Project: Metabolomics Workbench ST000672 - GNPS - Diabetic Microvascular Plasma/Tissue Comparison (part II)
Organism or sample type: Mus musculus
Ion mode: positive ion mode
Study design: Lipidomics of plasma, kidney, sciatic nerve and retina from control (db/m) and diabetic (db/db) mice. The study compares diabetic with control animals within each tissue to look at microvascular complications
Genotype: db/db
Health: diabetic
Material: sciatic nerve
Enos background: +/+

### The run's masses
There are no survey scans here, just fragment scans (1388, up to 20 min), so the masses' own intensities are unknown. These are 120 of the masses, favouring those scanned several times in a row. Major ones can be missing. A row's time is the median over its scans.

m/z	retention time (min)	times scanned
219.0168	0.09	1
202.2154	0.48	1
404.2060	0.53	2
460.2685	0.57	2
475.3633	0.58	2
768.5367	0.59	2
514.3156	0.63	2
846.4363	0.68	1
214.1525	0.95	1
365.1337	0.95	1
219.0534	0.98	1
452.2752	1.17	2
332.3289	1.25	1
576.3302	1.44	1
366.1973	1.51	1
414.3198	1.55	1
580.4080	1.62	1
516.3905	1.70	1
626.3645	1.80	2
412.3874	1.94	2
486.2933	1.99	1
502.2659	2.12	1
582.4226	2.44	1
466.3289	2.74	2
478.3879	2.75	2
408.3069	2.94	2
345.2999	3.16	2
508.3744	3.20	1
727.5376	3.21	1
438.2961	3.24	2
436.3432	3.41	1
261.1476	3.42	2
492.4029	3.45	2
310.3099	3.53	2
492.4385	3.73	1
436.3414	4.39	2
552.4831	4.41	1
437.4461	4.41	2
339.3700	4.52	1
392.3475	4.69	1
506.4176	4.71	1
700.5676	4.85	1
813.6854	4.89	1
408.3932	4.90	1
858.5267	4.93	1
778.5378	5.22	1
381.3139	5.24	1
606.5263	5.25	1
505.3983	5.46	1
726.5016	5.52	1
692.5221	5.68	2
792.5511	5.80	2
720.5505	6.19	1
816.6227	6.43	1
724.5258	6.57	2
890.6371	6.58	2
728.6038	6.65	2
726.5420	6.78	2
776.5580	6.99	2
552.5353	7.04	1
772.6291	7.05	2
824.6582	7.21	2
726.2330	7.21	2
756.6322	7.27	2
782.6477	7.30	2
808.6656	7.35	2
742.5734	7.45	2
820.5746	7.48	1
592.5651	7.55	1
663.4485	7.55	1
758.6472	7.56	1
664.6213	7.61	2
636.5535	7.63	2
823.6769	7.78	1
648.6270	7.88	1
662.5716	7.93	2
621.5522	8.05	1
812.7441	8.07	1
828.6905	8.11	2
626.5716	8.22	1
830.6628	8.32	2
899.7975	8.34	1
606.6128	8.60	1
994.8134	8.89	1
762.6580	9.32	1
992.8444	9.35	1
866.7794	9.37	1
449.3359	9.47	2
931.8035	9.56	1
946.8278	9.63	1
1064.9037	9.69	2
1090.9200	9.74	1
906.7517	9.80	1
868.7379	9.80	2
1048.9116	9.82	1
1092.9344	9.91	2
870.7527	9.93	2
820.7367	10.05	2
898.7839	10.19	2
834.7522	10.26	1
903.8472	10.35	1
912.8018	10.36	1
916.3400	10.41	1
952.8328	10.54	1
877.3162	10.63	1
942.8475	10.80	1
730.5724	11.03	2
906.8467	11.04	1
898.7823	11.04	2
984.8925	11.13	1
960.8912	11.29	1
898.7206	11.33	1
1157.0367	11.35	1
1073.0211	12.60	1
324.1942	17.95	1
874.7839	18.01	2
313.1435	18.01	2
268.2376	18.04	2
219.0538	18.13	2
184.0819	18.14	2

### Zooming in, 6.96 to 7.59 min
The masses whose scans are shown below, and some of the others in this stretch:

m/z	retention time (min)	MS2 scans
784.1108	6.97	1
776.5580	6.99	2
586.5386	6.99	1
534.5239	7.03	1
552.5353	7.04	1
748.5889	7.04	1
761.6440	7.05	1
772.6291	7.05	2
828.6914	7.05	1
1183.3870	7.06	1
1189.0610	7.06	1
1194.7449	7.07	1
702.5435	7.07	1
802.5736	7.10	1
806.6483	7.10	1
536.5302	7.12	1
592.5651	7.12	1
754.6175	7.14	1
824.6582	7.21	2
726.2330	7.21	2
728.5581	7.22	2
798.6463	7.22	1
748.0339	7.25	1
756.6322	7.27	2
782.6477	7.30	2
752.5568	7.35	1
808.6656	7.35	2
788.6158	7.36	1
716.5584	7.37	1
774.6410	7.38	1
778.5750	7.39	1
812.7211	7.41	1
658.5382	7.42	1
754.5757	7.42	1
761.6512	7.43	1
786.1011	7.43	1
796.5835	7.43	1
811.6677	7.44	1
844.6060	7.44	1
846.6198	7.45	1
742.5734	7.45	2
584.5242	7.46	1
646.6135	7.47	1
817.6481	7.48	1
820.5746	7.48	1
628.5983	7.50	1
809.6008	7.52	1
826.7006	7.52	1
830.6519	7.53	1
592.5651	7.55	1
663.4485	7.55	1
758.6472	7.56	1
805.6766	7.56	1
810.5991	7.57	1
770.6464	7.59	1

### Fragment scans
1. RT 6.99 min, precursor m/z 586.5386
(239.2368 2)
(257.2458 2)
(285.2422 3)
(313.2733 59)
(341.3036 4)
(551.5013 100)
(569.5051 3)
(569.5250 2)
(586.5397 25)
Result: DG 16:0_16:0, C35H68O5, [M+NH4]+; diacylglycerol by its class-specific fragments.
Peak assignments:
- 586.5397: C35H72NO5+ precursor
- 551.5013: C35H67O4+ loss of H2O + NH3
- 313.2733: C19H37O3+

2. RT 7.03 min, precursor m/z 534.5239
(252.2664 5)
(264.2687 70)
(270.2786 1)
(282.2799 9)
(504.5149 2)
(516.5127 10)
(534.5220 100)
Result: The ion is C35H68NO2+. Confidence 1.00. Likely class: Sphingolipids.
Peak assignments:
- 534.5220: C35H68NO2+ precursor
- 516.5127: C35H66NO+ loss of H2O
- 282.2799: C18H36NO+
- 264.2687: C18H34N+

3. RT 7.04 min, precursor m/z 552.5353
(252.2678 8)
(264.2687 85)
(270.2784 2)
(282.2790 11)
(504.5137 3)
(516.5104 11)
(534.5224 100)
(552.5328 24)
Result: Fragments are those of a ceramide. Mass fits Cer 18:1;O2/17:0, C35H69NO3, as [M+H]+.
Peak assignments:
- 552.5328: C35H70NO3+ precursor
- 534.5224: C35H68NO2+ loss of H2O
- 282.2790: C18H36NO+
- 264.2687: C18H34N+
- 252.2678: C17H34N+

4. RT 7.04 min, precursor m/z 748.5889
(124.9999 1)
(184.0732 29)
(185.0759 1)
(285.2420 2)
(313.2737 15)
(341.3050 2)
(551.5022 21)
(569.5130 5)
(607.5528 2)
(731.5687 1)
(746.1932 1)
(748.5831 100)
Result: Fragments are those of a monogalactosyldiacylglycerol. Mass fits MGDG 16:0_16:0, C41H78O10, as [M+NH4]+.
Peak assignments:
- 569.5130: C35H69O5+
- 551.5022: C35H67O4+
- 341.3050: C21H41O3+
- 313.2737: C19H37O3+
- 285.2420: C17H33O3+

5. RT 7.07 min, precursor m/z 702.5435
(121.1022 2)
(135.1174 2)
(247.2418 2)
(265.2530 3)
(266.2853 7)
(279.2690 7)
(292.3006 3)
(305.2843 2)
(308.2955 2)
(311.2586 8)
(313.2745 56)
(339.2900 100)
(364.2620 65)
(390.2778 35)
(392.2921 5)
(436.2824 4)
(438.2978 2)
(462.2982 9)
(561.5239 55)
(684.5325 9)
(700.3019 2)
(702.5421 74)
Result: Ion C39H77NO7P+, likely [M+H]+ of C39H76NO7P; structure open. Confidence 1.00.
Peak assignments:
- 702.5421: C39H77NO7P+ precursor
- 684.5325: C39H75NO6P+ loss of H2O
- 561.5239: C37H69O3+
- 462.2982: C23H45NO6P+
- 392.2921: C20H43NO4P+
- 390.2778: C20H41NO4P+
- 339.2900: C21H39O3+
- 313.2745: C19H37O3+
- 311.2586: C19H35O3+
- 279.2690: C19H35O+
- 266.2853: C18H36N+

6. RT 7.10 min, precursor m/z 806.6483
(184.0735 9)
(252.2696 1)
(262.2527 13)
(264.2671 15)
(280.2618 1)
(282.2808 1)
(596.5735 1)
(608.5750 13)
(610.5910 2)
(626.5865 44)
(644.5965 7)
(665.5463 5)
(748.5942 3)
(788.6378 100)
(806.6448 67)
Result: Precursor loses H2O to 788.6378, C6H12O6 to 626.5865.

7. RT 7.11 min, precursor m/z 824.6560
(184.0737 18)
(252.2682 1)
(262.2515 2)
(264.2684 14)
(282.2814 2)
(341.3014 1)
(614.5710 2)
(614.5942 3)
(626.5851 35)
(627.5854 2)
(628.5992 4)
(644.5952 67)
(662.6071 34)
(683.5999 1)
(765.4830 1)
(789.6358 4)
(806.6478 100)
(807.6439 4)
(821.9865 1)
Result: Ion C48H90NO9+, likely [M+H]+ of C48H89NO9; structure open. Confidence 0.97.
Peak assignments:
- 806.6478: C48H88NO8+ loss of H2O
- 662.6071: C42H80NO4+
- 264.2684: C18H34N+

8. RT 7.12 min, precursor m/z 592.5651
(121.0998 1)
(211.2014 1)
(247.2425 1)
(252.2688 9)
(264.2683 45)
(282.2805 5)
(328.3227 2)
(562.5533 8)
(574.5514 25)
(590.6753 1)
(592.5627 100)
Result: Lipid: Cer 18:1;O2/20:1 (C38H73NO3, [M+H]+).
Peak assignments:
- 592.5627: C38H74NO3+ precursor
- 562.5533: C37H72NO2+ loss of CH2O
- 328.3227: C20H42NO2+
- 282.2805: C18H36NO+
- 264.2683: C18H34N+
- 252.2688: C17H34N+

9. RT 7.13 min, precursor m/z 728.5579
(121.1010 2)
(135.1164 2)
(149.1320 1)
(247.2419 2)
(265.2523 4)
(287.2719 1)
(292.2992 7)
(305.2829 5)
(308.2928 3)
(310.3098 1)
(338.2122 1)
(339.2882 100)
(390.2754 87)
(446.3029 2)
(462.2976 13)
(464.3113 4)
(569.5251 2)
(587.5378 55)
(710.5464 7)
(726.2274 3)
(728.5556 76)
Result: Ion C41H79NO7P+, likely [M+H]+ of C41H78NO7P; structure open. Confidence 0.98. Likely class: Glycerophospholipids.
Peak assignments:
- 728.5556: C41H79NO7P+ precursor
- 710.5464: C41H77NO6P+ loss of H2O
- 587.5378: C39H71O3+
- 462.2976: C23H45NO6P+
- 390.2754: C20H41NO4P+
- 339.2882: C21H39O3+
- 305.2829: C21H37O+
- 292.2992: C20H38N+
- 265.2523: C18H33O+

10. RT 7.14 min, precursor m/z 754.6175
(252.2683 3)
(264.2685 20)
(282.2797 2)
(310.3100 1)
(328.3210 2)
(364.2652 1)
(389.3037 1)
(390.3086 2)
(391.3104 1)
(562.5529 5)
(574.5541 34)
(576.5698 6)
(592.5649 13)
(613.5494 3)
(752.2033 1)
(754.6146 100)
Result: HexCer 18:1;O2/20:1, C44H83NO8, [M+H]+; hexosylceramide by its class-specific fragments.
Peak assignments:
- 754.6146: C44H84NO8+ precursor
- 592.5649: C38H74NO3+
- 576.5698: C38H74NO2+
- 574.5541: C38H72NO2+
- 562.5529: C37H72NO2+
- 328.3210: C20H42NO2+
- 282.2797: C18H36NO+
- 264.2685: C18H34N+
- 252.2683: C17H34N+

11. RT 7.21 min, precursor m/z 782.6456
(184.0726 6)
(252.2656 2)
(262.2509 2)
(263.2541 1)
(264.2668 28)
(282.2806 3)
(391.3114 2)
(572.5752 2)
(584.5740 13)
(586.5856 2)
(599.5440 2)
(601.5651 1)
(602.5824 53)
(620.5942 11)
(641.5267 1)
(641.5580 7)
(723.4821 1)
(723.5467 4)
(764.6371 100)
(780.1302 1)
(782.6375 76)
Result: Precursor loses H2O to 764.6371, C6H10O5 to 620.5942, C6H12O6 to 602.5824.

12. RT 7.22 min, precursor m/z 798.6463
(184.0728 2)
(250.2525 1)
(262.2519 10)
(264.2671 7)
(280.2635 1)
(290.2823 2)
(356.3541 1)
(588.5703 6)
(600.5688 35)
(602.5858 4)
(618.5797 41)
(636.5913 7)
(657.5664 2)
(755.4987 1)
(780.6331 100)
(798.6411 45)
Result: Ion C46H88NO9+, likely [M+H]+ of C46H87NO9; structure open. Confidence 0.99.
Peak assignments:
- 798.6411: C46H88NO9+ precursor
- 780.6331: C46H86NO8+ loss of H2O
- 636.5913: C40H78NO4+
- 618.5797: C40H76NO3+
- 602.5858: C40H76NO2+
- 588.5703: C39H74NO2+
- 262.2519: C18H32N+

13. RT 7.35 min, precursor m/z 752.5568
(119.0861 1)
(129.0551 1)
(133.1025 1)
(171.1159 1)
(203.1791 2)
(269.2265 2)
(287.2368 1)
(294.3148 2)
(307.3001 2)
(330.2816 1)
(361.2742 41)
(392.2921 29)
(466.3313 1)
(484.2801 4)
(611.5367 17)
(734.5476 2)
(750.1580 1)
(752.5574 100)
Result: Lipid PE O-38:5 (C43H78NO7P, [M+H]+); chains and positions are not fixed. Confidence 0.99.
Peak assignments:
- 752.5574: C43H79NO7P+ precursor
- 734.5476: C43H77NO6P+ loss of H2O
- 611.5367: C41H71O3+
- 484.2801: C25H43NO6P+
- 392.2921: C20H43NO4P+
- 361.2742: C23H37O3+
- 307.3001: C21H39O+
- 294.3148: C20H40N+
- 203.1791: C15H23+

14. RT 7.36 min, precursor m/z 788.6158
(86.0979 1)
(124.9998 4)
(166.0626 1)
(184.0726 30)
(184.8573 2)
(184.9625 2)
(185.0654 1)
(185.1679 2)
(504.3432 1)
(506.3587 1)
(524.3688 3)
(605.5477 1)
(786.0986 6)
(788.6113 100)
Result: Fragments are those of a phosphatidylcholine. Mass fits PC 36:1, C44H86NO8P, as [M+H]+. Only the total of carbons and double bonds is known.
Peak assignments:
- 788.6113: C44H87NO8P+ precursor
- 524.3688: C26H55NO7P+
- 184.0726: C5H15NO4P+
- 124.9998: C2H6O4P+

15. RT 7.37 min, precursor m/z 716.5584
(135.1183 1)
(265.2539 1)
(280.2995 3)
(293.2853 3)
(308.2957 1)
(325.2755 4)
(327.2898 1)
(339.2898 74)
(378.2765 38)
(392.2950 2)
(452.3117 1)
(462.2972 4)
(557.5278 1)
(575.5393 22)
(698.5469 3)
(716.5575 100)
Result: Ion C40H79NO7P+, likely [M+H]+ of C40H78NO7P; structure open. Confidence 1.00.
Peak assignments:
- 716.5575: C40H79NO7P+ precursor
- 575.5393: C38H71O3+
- 462.2972: C23H45NO6P+
- 378.2765: C19H41NO4P+
- 339.2898: C21H39O3+
- 325.2755: C20H37O3+
- 293.2853: C20H37O+
- 280.2995: C19H38N+

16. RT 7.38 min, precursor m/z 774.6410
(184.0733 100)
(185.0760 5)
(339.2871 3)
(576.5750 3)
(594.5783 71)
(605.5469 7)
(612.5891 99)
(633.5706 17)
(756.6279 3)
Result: Precursor loses C6H10O5 to 612.5891, C6H12O6 to 594.5783.

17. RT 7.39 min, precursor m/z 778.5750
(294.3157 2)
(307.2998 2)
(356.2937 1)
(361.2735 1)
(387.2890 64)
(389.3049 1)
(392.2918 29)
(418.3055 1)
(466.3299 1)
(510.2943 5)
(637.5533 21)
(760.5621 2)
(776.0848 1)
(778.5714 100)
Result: A weak lead: PE O-40:6, C45H80NO7P, [M+H]+. Confidence 0.55.
Peak assignments:
- 778.5714: C45H81NO7P+ precursor
- 392.2918: C20H43NO4P+
- 387.2890: C25H39O3+

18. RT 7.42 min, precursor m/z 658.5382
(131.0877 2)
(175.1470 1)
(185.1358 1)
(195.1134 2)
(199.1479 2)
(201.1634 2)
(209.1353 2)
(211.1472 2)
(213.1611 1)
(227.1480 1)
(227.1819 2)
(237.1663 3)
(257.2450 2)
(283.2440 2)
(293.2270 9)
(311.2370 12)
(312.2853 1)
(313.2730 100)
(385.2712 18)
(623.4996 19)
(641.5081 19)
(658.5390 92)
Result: DG 16:0_22:6, C41H68O5, [M+NH4]+; diacylglycerol by its class-specific fragments.
Peak assignments:
- 658.5390: C41H72NO5+ precursor
- 313.2730: C19H37O3+
- 311.2370: C22H31O+
- 293.2270: C22H29+

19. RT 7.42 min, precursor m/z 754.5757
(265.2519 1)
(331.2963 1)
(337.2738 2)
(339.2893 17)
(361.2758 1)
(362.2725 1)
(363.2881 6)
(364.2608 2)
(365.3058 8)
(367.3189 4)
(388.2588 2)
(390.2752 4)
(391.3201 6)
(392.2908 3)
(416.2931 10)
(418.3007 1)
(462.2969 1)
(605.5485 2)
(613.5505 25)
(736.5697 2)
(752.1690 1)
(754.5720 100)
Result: Lipid PE O-38:4 (C43H80NO7P, [M+H]+); chains and positions are not fixed. Confidence 0.99.
Peak assignments:
- 754.5720: C43H81NO7P+ precursor
- 605.5485: C39H73O4+
- 462.2969: C23H45NO6P+
- 416.2931: C22H43NO4P+
- 392.2908: C20H43NO4P+
- 391.3201: C25H43O3+
- 390.2752: C20H41NO4P+
- 367.3189: C23H43O3+
- 365.3058: C23H41O3+
- 364.2608: C18H39NO4P+
- 363.2881: C23H39O3+
- 339.2893: C21H39O3+
- 337.2738: C21H37O3+

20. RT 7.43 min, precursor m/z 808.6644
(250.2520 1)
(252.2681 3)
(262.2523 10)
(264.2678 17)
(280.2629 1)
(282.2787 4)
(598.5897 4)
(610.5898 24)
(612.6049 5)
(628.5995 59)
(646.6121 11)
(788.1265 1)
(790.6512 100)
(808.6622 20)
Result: The ion is C48H90NO8+. Confidence 1.00.
Peak assignments:
- 808.6622: C48H90NO8+ precursor
- 646.6121: C42H80NO3+
- 264.2678: C18H34N+
- 262.2523: C18H32N+

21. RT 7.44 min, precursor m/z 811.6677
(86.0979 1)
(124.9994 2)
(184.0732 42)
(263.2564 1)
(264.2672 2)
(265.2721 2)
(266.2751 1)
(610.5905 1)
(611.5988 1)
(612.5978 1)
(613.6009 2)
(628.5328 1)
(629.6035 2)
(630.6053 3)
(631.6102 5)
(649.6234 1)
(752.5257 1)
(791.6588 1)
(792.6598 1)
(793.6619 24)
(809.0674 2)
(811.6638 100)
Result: Lipid: SM 42:3;O2 (C47H91N2O6P, [M+H]+).
Peak assignments:
- 811.6638: C47H92N2O6P+ precursor
- 793.6619: C47H90N2O5P+ loss of H2O
- 264.2672: C18H34N+
- 184.0732: C5H15NO4P+

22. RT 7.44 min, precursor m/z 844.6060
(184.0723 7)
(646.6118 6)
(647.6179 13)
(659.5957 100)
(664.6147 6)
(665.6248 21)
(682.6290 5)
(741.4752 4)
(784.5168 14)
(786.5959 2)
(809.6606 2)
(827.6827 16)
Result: phosphatidylserine; PS 40:2; C46H86NO10P; [M+H]+.
Peak assignments:
- 682.6290: C42H85NO3P+
- 659.5957: C43H79O4+
- 646.6118: C42H80NO3+

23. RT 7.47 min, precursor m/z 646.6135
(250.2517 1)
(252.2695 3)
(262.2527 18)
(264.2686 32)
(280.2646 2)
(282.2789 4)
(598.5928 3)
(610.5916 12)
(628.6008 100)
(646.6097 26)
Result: Fragments are those of a ceramide. Mass fits Cer 42:3;O2, C42H79NO3, as [M+H]+.
Peak assignments:
- 646.6097: C42H80NO3+ precursor
- 628.6008: C42H78NO2+ loss of H2O
- 610.5916: C42H76NO+ loss of 2 H2O
- 282.2789: C18H36NO+
- 264.2686: C18H34N+
- 262.2527: C18H32N+

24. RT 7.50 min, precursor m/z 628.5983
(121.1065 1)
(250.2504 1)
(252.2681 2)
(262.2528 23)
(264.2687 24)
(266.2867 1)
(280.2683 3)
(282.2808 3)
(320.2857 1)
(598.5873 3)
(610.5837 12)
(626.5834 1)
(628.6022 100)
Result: Elutes with scan 23, and together they fit one molecule, C42H79NO3, as [M+H]+ there and [M+H-H2O]+ here. That would make the ion C42H78NO2+.
Peak assignments:
- 628.6022: C42H78NO2+ precursor
- 282.2808: C18H36NO+
- 264.2687: C18H34N+
- 262.2528: C18H32N+
- 252.2681: C17H34N+

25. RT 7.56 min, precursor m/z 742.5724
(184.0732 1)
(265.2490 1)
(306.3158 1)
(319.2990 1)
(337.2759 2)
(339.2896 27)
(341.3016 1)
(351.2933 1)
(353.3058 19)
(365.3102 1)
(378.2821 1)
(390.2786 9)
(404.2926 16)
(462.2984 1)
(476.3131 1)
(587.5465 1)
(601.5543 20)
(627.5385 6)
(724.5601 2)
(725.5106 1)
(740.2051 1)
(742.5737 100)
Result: Ion C42H81NO7P+, likely [M+H]+ of C42H80NO7P; structure open. Confidence 0.98.
Peak assignments:
- 742.5737: C42H81NO7P+ precursor
- 627.5385: C41H71O4+
- 601.5543: C40H73O3+
- 476.3131: C24H47NO6P+
- 462.2984: C23H45NO6P+
- 404.2926: C21H43NO4P+
- 353.3058: C22H41O3+
- 339.2896: C21H39O3+
- 337.2759: C21H37O3+

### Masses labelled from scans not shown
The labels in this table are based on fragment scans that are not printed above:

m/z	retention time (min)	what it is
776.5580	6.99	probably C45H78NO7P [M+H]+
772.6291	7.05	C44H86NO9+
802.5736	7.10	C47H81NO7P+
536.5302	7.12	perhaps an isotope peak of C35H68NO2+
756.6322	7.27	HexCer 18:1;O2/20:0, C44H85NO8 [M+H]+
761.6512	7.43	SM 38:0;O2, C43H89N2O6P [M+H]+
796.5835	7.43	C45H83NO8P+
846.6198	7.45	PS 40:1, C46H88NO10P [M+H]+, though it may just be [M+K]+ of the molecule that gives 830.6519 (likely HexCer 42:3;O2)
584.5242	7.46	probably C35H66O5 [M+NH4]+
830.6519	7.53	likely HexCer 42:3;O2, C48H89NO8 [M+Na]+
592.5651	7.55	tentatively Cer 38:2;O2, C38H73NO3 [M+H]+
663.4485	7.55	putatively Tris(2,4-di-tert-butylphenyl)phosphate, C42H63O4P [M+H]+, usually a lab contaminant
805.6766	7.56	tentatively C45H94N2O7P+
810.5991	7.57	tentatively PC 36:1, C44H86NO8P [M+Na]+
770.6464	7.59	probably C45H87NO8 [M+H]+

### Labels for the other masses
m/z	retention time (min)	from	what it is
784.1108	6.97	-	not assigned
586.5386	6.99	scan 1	DG 16:0_16:0, C35H68O5 [M+NH4]+
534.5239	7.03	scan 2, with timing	probably [M+H-H2O]+ of the molecule that gives 552.5353 (Cer 18:1;O2/17:0)
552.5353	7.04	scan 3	Cer 18:1;O2/17:0, C35H69NO3 [M+H]+
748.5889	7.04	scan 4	MGDG 16:0_16:0, C41H78O10 [M+NH4]+
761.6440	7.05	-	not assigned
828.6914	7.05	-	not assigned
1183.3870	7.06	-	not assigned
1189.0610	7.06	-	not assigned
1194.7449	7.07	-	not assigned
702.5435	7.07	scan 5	probably C39H76NO7P [M+H]+
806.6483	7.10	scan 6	not assigned
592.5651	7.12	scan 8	Cer 18:1;O2/20:1, C38H73NO3 [M+H]+
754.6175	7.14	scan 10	HexCer 18:1;O2/20:1, C44H83NO8 [M+H]+
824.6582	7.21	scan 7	probably C48H89NO9 [M+H]+
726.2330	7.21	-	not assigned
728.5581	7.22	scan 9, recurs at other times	probably C41H78NO7P [M+H]+ (perhaps background, or a peak's tail)
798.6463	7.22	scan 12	probably C46H87NO9 [M+H]+
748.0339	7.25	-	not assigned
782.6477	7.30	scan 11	not assigned
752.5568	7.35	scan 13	PE O-38:5, C43H78NO7P [M+H]+
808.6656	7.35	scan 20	C48H90NO8+
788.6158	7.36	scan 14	PC 36:1, C44H86NO8P [M+H]+
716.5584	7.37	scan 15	probably C40H78NO7P [M+H]+
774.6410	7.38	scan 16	not assigned
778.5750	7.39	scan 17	tentatively PE O-40:6, C45H80NO7P [M+H]+
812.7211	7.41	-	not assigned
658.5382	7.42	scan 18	DG 16:0_22:6, C41H68O5 [M+NH4]+
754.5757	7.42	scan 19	PE O-38:4, C43H80NO7P [M+H]+
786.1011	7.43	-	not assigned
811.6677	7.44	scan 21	SM 42:3;O2, C47H91N2O6P [M+H]+
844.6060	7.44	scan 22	PS 40:2, C46H86NO10P [M+H]+
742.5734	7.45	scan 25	probably C42H80NO7P [M+H]+
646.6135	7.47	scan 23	Cer 42:3;O2, C42H79NO3 [M+H]+
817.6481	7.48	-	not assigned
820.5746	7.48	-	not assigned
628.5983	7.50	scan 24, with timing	probably [M+H-H2O]+ of the molecule that gives 646.6135 (Cer 42:3;O2)
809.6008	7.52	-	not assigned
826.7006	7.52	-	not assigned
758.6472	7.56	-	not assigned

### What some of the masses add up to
- At 7.04 min, 2 masses probably come from one molecule, Cer 18:1;O2/17:0 (C35H69NO3): 552.5353 [M+H]+ and 534.5239 [M+H-H2O]+.
- At 7.47 min, 2 masses probably come from one molecule, Cer 42:3;O2 (C42H79NO3): 646.6135 [M+H]+ and 628.5983 [M+H-H2O]+.